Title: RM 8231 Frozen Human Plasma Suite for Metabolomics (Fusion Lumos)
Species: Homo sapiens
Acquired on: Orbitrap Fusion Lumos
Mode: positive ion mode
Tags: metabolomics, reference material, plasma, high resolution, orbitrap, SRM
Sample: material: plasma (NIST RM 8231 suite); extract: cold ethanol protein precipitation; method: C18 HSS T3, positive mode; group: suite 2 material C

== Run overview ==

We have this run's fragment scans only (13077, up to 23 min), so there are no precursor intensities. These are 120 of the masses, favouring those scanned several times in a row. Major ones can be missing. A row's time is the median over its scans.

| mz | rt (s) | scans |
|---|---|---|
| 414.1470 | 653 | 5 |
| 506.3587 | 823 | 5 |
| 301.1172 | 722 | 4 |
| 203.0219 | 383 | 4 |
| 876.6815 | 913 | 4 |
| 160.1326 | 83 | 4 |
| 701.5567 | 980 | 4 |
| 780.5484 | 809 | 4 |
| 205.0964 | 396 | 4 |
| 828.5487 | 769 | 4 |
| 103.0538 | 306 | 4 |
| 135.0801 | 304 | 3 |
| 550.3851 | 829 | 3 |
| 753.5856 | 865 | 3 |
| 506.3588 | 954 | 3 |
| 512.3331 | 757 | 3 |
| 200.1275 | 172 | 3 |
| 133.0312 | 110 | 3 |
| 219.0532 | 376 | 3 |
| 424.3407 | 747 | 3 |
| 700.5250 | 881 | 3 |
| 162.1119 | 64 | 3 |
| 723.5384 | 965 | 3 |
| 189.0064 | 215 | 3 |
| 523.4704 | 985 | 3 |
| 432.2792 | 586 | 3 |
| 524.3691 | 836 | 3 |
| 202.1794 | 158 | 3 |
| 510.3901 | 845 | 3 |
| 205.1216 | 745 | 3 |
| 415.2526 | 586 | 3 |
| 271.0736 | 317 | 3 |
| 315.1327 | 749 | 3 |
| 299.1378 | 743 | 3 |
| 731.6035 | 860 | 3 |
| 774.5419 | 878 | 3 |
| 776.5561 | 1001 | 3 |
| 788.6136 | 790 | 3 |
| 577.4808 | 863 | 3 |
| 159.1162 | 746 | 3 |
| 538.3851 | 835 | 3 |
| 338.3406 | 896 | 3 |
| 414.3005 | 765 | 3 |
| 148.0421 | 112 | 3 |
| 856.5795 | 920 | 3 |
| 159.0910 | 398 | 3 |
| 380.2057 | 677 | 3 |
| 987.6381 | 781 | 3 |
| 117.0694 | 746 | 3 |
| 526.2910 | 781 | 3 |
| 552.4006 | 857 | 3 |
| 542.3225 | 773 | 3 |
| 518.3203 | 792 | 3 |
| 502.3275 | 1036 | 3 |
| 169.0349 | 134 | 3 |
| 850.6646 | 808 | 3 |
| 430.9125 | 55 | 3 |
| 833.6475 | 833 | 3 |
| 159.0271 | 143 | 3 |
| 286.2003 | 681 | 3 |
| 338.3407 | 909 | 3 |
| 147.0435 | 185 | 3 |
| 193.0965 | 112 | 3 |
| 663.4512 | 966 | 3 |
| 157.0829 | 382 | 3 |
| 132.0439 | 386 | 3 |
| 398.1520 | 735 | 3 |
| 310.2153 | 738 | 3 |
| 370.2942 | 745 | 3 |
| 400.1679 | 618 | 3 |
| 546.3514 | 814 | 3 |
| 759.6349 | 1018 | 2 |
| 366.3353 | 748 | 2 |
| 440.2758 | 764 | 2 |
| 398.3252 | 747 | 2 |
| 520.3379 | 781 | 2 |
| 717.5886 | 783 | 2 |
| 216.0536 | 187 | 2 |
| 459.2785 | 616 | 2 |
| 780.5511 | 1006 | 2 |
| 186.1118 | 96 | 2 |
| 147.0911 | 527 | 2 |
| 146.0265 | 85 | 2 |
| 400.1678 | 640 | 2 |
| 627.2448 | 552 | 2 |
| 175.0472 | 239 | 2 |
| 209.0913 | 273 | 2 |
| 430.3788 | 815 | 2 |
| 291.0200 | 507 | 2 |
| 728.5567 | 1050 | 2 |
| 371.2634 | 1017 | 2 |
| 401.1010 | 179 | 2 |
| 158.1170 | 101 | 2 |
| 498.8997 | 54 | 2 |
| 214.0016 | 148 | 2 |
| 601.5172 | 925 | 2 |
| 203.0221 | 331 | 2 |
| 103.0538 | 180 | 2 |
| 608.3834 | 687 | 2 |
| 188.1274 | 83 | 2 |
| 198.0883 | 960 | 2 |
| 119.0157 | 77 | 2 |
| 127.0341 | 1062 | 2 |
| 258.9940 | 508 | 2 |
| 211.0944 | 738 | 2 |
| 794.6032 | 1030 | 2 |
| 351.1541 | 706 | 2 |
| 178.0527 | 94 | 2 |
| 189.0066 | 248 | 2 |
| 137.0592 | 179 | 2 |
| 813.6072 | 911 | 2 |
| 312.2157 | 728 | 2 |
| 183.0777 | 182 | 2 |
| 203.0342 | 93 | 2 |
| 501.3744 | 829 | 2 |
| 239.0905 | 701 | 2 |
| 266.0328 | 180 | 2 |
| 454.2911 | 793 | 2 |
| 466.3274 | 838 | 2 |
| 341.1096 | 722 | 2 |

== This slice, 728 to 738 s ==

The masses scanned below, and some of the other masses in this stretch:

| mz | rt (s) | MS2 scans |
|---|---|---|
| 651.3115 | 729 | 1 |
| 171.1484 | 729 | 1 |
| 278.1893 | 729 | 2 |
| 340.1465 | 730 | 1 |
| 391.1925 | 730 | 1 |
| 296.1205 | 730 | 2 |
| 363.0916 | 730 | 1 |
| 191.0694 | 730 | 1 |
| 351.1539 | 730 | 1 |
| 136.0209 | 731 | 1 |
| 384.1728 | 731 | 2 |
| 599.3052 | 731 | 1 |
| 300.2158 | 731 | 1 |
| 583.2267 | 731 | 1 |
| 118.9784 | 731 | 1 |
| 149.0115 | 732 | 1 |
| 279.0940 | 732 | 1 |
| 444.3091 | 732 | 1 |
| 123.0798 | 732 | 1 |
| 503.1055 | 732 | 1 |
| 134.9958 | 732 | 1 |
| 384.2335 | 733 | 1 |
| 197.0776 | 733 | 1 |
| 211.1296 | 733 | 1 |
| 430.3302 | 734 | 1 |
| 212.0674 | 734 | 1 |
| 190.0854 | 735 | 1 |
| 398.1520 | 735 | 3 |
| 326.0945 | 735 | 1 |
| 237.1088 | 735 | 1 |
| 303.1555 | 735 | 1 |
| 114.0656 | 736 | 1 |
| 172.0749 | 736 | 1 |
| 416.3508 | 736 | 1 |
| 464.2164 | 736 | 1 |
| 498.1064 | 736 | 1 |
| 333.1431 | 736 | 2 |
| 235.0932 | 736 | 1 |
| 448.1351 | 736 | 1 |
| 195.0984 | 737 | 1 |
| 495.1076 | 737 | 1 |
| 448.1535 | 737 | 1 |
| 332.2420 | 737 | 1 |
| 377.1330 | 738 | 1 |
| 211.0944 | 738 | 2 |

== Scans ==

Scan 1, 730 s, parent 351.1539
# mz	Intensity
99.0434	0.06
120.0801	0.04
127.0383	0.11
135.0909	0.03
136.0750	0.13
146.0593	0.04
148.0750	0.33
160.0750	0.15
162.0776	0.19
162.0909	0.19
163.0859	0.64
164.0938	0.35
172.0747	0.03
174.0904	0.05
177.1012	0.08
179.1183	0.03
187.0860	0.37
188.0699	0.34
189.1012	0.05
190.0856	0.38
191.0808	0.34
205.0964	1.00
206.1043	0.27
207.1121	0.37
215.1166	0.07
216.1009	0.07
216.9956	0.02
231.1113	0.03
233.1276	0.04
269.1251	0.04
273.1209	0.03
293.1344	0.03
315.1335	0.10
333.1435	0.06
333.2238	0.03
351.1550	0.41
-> Ion formula probably C17H23N2O6+. Another ion of the same compound would help confirm this. Estimated probability 0.83.
Peak assignments:
m/z 99.0434 C5H7O2+
m/z 127.0383 C6H7O3+
m/z 136.0750 C8H10NO+
m/z 146.0593 C9H8NO+
m/z 148.0750 C9H10NO+
m/z 160.0750 C10H10NO+
m/z 162.0776 C9H10N2O+•
m/z 162.0909 C10H12NO+
m/z 163.0859 C9H11N2O+
m/z 164.0938 C9H12N2O+•
m/z 174.0904 C11H12NO+
m/z 177.1012 C10H13N2O+
m/z 187.0860 C11H11N2O+
m/z 188.0699 C11H10NO2+
m/z 189.1012 C11H13N2O+
m/z 190.0856 C11H12NO2+
m/z 191.0808 C10H11N2O2+
m/z 205.0964 C11H13N2O2+
m/z 206.1043 C11H14N2O2+•
m/z 207.1121 C11H15N2O2+
m/z 215.1166 C13H15N2O+
m/z 216.1009 C13H14NO2+
m/z 351.1550 C17H23N2O6+ (precursor)

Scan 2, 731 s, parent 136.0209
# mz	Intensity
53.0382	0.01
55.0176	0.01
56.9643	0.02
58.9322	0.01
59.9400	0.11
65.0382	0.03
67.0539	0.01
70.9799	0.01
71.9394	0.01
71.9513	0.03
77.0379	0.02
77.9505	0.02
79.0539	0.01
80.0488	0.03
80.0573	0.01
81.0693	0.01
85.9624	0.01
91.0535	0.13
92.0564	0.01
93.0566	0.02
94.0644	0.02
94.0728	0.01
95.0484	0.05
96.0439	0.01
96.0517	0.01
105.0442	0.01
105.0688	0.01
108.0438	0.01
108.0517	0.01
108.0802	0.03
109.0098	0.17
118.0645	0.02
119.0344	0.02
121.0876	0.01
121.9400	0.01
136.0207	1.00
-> Ion formula probably C7H6NS+. Possibly formed in the source.

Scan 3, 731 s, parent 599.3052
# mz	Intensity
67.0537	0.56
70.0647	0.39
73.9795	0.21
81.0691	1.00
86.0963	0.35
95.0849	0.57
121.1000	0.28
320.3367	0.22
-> Fragments with one fitting formula: 121.1000 C9H13+, 95.0849 C7H11+, 86.0963 C5H12N+, 81.0691 C6H9+, 70.0647 C4H8N+, 67.0537 C5H7+. Possible markers: 86.0963 (leucine or isoleucine immonium), 70.0647 (proline immonium). Formula candidates: C31H43N4O8+, score 0.16.

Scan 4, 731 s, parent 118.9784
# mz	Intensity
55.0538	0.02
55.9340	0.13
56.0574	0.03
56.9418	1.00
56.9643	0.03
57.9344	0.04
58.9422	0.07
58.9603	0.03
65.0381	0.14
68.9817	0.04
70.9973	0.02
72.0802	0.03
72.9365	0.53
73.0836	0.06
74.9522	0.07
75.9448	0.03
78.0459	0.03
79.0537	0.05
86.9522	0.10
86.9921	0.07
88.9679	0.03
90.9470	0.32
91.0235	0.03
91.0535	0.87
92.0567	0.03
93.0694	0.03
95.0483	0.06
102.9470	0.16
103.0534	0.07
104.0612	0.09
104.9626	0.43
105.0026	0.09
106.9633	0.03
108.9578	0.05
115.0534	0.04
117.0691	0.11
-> Probably not a sample metabolite as such: iron adduct ion, FeC2H7O2+. Estimated probability 0.97.

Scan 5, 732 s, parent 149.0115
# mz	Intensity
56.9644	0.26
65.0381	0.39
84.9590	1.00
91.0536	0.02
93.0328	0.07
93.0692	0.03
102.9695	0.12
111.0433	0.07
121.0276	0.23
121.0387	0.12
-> Mass differences fit C2H6O to 102.9695.

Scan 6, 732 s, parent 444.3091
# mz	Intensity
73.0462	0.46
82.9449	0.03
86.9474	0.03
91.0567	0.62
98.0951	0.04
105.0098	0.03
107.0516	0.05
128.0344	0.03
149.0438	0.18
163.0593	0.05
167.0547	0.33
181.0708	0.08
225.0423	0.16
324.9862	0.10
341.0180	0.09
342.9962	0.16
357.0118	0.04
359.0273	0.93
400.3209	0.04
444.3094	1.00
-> Likely siloxane background ion. Estimated probability 0.95.

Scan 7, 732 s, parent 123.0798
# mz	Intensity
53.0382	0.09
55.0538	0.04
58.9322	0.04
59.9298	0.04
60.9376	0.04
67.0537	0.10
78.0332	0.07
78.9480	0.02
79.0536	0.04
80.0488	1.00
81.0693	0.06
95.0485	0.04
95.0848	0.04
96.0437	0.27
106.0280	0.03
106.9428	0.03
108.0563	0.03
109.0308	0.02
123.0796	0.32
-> The ion is C8H11O+. A better scan would help confirm this.

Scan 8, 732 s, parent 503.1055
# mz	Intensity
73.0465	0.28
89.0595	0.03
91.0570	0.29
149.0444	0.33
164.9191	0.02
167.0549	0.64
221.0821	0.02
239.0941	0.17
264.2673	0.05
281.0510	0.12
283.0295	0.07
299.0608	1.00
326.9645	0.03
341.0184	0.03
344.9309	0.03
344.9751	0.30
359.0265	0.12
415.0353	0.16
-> Fragments with one fitting formula: 167.0549 C6H7N4O2+, 149.0444 C6H5N4O+.

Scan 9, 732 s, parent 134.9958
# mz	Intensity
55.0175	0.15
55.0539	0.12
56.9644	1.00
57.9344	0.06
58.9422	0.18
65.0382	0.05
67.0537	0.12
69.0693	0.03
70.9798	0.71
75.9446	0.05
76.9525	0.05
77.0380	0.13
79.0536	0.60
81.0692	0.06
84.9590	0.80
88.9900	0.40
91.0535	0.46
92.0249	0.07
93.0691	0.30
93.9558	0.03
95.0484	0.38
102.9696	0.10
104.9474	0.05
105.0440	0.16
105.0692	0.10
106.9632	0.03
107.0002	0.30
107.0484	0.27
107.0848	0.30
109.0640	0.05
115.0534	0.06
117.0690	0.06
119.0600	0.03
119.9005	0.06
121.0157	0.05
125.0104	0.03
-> Probably not a sample metabolite as such: calcium adduct ion, CaC2H7O4+. Estimated probability 0.93.

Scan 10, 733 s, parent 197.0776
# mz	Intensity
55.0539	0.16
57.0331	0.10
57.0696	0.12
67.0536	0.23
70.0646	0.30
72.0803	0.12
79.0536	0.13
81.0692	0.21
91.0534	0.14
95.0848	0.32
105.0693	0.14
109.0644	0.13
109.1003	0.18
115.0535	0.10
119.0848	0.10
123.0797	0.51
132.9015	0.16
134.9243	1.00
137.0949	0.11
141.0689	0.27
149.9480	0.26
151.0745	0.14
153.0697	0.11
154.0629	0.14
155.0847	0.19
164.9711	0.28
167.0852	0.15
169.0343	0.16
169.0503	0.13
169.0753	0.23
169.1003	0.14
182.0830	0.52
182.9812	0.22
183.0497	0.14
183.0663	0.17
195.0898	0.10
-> Fragments with one fitting formula: 95.0848 C7H11+, 81.0692 C6H9+, 67.0536 C5H7+, 57.0696 C4H9+, 57.0331 C3H5O+, 55.0539 C4H7+.

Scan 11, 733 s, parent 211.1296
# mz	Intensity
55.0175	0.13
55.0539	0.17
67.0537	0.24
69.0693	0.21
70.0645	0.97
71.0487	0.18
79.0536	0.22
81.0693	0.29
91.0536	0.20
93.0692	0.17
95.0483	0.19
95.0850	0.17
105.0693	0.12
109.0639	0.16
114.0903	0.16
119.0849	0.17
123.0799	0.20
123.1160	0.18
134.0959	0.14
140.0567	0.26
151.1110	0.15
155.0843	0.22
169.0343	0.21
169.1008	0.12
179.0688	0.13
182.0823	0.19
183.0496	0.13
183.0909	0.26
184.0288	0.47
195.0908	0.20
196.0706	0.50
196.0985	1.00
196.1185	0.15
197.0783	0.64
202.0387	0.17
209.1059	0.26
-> Fragments with one fitting formula: 134.0959 C9H12N+, 71.0487 C4H7O+, 69.0693 C5H9+, 55.0539 C4H7+.

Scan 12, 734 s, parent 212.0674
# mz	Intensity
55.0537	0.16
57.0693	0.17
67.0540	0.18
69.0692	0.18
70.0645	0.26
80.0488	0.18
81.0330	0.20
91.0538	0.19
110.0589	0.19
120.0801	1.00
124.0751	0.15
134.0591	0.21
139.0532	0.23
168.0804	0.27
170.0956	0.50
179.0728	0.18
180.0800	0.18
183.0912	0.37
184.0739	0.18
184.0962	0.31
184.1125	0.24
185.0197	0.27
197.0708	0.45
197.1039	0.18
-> The ion is C11H11NNaO2+. Another ion of the same compound would help confirm this.

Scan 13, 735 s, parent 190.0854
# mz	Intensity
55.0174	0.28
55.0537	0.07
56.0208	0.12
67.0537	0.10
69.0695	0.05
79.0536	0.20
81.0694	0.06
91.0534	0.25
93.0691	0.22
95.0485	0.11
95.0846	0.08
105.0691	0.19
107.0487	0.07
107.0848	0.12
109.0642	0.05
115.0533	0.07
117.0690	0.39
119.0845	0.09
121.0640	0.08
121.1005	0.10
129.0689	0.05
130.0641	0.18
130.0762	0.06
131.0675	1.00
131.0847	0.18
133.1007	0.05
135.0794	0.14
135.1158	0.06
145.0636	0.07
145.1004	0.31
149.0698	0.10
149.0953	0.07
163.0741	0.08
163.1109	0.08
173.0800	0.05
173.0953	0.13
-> The ion is C11H12NO2+. Estimated probability 0.99.
Peak assignments:
m/z 55.0174 C3H3O+
m/z 55.0537 C4H7+
m/z 67.0537 C5H7+
m/z 69.0695 C5H9+
m/z 79.0536 C6H7+
m/z 81.0694 C6H9+
m/z 91.0534 C7H7+ (loss of C4H5NO2)
m/z 93.0691 C7H9+ (loss of C4H3NO2)
m/z 95.0485 C6H7O+ (loss of C5H5NO)
m/z 105.0691 C8H9+ (loss of C3H3NO2)
m/z 107.0487 C7H7O+ (loss of C4H5NO)
m/z 107.0848 C8H11+ (loss of C3HNO2)
m/z 109.0642 C7H9O+ (loss of C4H3NO)
m/z 115.0533 C9H7+ (loss of C2H5NO2)
m/z 117.0690 C9H9+ (loss of C2H3NO2)
m/z 119.0845 C9H11+ (loss of C2HNO2)
m/z 121.0640 C8H9O+ (loss of C3H3NO)
m/z 129.0689 C10H9+ (loss of CH3NO2)
m/z 130.0641 C9H8N+ (loss of C2H4O2)
m/z 131.0847 C10H11+ (loss of CHNO2)
m/z 135.0794 C9H11O+ (loss of C2HNO)
m/z 145.0636 C10H9O+ (loss of CH3NO)
m/z 163.0741 C10H11O2+ (loss of HCN)

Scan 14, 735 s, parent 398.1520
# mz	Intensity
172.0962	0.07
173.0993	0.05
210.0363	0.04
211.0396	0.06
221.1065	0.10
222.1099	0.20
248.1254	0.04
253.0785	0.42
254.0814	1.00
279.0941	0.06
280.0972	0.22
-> Tentatively O=C(O)COCCN1CCN(C2=Nc3ccccc3Sc3ccccc32)CC1 (C21H23N3O3S, [M+H]+). Estimated probability 0.70. Likely class: Benzothiazepines.
Ranked candidates for C21H23N3O3S [M+H]+:
O=C(O)COCCN1CCN(C2=Nc3ccccc3Sc3ccccc32)CC1, p=0.70
not listed, p=0.30
Peak assignments:
m/z 172.0962 C8H14NO3+
m/z 248.1254 C14H18NO3+
m/z 253.0785 C15H13N2S+
m/z 254.0814 C18H10N2+•

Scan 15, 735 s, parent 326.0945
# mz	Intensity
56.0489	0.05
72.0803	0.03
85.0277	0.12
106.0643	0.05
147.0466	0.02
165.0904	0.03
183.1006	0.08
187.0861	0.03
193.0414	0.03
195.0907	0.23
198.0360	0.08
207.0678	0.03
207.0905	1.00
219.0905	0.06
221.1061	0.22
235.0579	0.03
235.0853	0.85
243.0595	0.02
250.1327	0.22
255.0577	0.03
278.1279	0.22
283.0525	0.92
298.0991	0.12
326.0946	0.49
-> Ion formula probably C17H16N3O2S+. Estimated probability 0.80.
Peak assignments:
m/z 56.0489 C3H6N+
m/z 85.0277 C4H5O2+
m/z 106.0643 C7H8N+
m/z 195.0907 C13H11N2+
m/z 198.0360 C12H8NS+
m/z 207.0905 C14H11N2+
m/z 219.0905 C15H11N2+
m/z 221.1061 C15H13N2+
m/z 235.0853 C15H11N2O+ (loss of C2H5NOS)
m/z 250.1327 C16H16N3+ (loss of CO2S)
m/z 283.0525 C15H11N2O2S+ (loss of C2H5N)
m/z 298.0991 C16H16N3OS+ (loss of CO)
m/z 326.0946 C17H16N3O2S+ (precursor)

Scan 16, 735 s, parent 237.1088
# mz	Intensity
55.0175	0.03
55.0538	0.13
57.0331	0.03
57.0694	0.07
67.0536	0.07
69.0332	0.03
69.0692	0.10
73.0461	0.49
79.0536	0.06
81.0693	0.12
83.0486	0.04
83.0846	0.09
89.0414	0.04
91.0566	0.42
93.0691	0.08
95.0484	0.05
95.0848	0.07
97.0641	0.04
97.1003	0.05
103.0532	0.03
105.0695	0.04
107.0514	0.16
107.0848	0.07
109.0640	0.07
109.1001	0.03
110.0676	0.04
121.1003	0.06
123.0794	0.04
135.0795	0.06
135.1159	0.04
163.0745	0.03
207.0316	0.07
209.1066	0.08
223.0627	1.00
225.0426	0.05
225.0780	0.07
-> Likely siloxane background ion. Estimated probability 0.95.

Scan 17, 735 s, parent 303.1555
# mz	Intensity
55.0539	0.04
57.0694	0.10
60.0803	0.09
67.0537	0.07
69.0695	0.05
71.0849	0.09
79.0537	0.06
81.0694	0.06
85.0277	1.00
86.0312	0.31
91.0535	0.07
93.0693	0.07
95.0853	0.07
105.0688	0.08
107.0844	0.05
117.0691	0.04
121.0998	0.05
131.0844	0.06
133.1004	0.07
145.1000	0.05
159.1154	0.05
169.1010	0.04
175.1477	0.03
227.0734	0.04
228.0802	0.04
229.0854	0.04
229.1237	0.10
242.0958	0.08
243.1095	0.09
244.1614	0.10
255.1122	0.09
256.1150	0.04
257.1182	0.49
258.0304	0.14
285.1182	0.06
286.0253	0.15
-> The ion is C16H24NaO4+. A better scan would help confirm this.

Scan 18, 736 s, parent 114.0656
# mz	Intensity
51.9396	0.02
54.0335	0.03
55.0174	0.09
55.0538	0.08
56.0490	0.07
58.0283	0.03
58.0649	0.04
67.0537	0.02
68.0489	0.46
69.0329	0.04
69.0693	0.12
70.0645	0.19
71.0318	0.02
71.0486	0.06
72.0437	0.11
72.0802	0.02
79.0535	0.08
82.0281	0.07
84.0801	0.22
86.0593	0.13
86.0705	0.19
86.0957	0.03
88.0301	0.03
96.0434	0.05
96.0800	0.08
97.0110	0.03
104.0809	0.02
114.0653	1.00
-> C4H8N3O+; most likely C4H7N3O as [M+H]+. No structure assigned.

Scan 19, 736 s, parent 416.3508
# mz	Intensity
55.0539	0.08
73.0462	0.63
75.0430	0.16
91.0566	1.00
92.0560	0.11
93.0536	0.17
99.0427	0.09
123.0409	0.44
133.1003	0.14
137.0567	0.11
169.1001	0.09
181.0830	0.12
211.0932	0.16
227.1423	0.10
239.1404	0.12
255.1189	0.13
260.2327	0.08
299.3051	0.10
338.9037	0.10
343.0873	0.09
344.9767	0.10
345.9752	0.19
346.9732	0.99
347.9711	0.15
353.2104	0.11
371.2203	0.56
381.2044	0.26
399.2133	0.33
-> Fragments with one fitting formula: 169.1001 C13H13+, 133.1003 C10H13+, 93.0536 C3H9O3+, 75.0430 C3H7O2+, 55.0539 C4H7+.

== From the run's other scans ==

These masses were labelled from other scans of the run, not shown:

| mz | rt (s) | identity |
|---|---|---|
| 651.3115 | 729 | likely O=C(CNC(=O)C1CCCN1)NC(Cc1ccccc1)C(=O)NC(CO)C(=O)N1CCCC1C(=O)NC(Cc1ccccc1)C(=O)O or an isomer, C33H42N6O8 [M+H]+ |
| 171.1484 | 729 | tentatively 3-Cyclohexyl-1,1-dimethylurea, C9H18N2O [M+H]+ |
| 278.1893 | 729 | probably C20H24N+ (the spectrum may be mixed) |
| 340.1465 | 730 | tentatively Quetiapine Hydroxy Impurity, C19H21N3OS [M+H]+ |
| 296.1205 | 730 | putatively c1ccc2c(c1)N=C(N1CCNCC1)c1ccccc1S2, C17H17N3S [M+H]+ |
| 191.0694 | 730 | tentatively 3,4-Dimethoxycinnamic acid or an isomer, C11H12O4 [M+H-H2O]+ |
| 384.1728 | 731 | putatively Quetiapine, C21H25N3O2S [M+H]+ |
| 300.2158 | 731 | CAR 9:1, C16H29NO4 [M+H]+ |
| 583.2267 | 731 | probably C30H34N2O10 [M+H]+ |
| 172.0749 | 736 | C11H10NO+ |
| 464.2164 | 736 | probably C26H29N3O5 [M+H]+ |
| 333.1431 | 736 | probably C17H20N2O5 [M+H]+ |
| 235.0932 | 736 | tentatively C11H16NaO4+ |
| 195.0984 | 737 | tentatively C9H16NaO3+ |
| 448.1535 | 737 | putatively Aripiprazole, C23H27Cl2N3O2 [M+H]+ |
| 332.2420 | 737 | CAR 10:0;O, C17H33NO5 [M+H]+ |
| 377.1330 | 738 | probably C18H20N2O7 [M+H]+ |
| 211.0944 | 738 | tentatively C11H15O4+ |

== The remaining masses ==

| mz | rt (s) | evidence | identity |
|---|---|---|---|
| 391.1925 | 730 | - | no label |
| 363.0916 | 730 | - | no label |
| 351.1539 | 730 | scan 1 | tentatively C17H23N2O6+ |
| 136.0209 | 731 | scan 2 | tentatively C7H6NS+ |
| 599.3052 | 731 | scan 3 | no label |
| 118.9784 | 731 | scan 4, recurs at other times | probably an iron adduct ion (perhaps background, or a peak's tail) |
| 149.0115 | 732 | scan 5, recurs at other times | no label (perhaps background, or a peak's tail) |
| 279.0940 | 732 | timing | probably [M+H-NH3]+ of the molecule that gives 296.1205 (putatively c1ccc2c(c1)N=C(N1CCNCC1)c1ccccc1S2) |
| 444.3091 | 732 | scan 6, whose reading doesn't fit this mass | no label |
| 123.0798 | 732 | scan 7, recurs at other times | probably C8H11O+ (perhaps background, or a peak's tail) |
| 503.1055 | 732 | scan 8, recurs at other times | no label (perhaps background, or a peak's tail) |
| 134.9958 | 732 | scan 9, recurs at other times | probably a calcium adduct ion (perhaps background, or a peak's tail) |
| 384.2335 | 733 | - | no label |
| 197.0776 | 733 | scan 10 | no label |
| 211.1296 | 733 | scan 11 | no label |
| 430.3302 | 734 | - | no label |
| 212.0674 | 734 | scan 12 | probably C11H11NNaO2+ |
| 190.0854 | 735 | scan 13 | C11H12NO2+ |
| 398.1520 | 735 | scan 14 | tentatively O=C(O)COCCN1CCN(C2=Nc3ccccc3Sc3ccccc32)CC1, C21H23N3O3S [M+H]+ |
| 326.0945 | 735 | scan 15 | tentatively C17H16N3O2S+ |
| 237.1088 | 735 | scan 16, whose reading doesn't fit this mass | no label |
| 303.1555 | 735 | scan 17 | probably C16H24NaO4+ |
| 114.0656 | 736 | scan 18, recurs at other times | probably C4H7N3O [M+H]+ (perhaps background, or a peak's tail) |
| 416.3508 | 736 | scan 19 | no label |
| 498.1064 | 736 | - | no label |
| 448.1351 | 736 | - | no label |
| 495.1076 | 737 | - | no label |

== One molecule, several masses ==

- At 730 s, 2 masses probably come from one molecule, putatively c1ccc2c(c1)N=C(N1CCNCC1)c1ccccc1S2 (C17H17N3S): 296.1205 [M+H]+ and 279.0940 [M+H-NH3]+.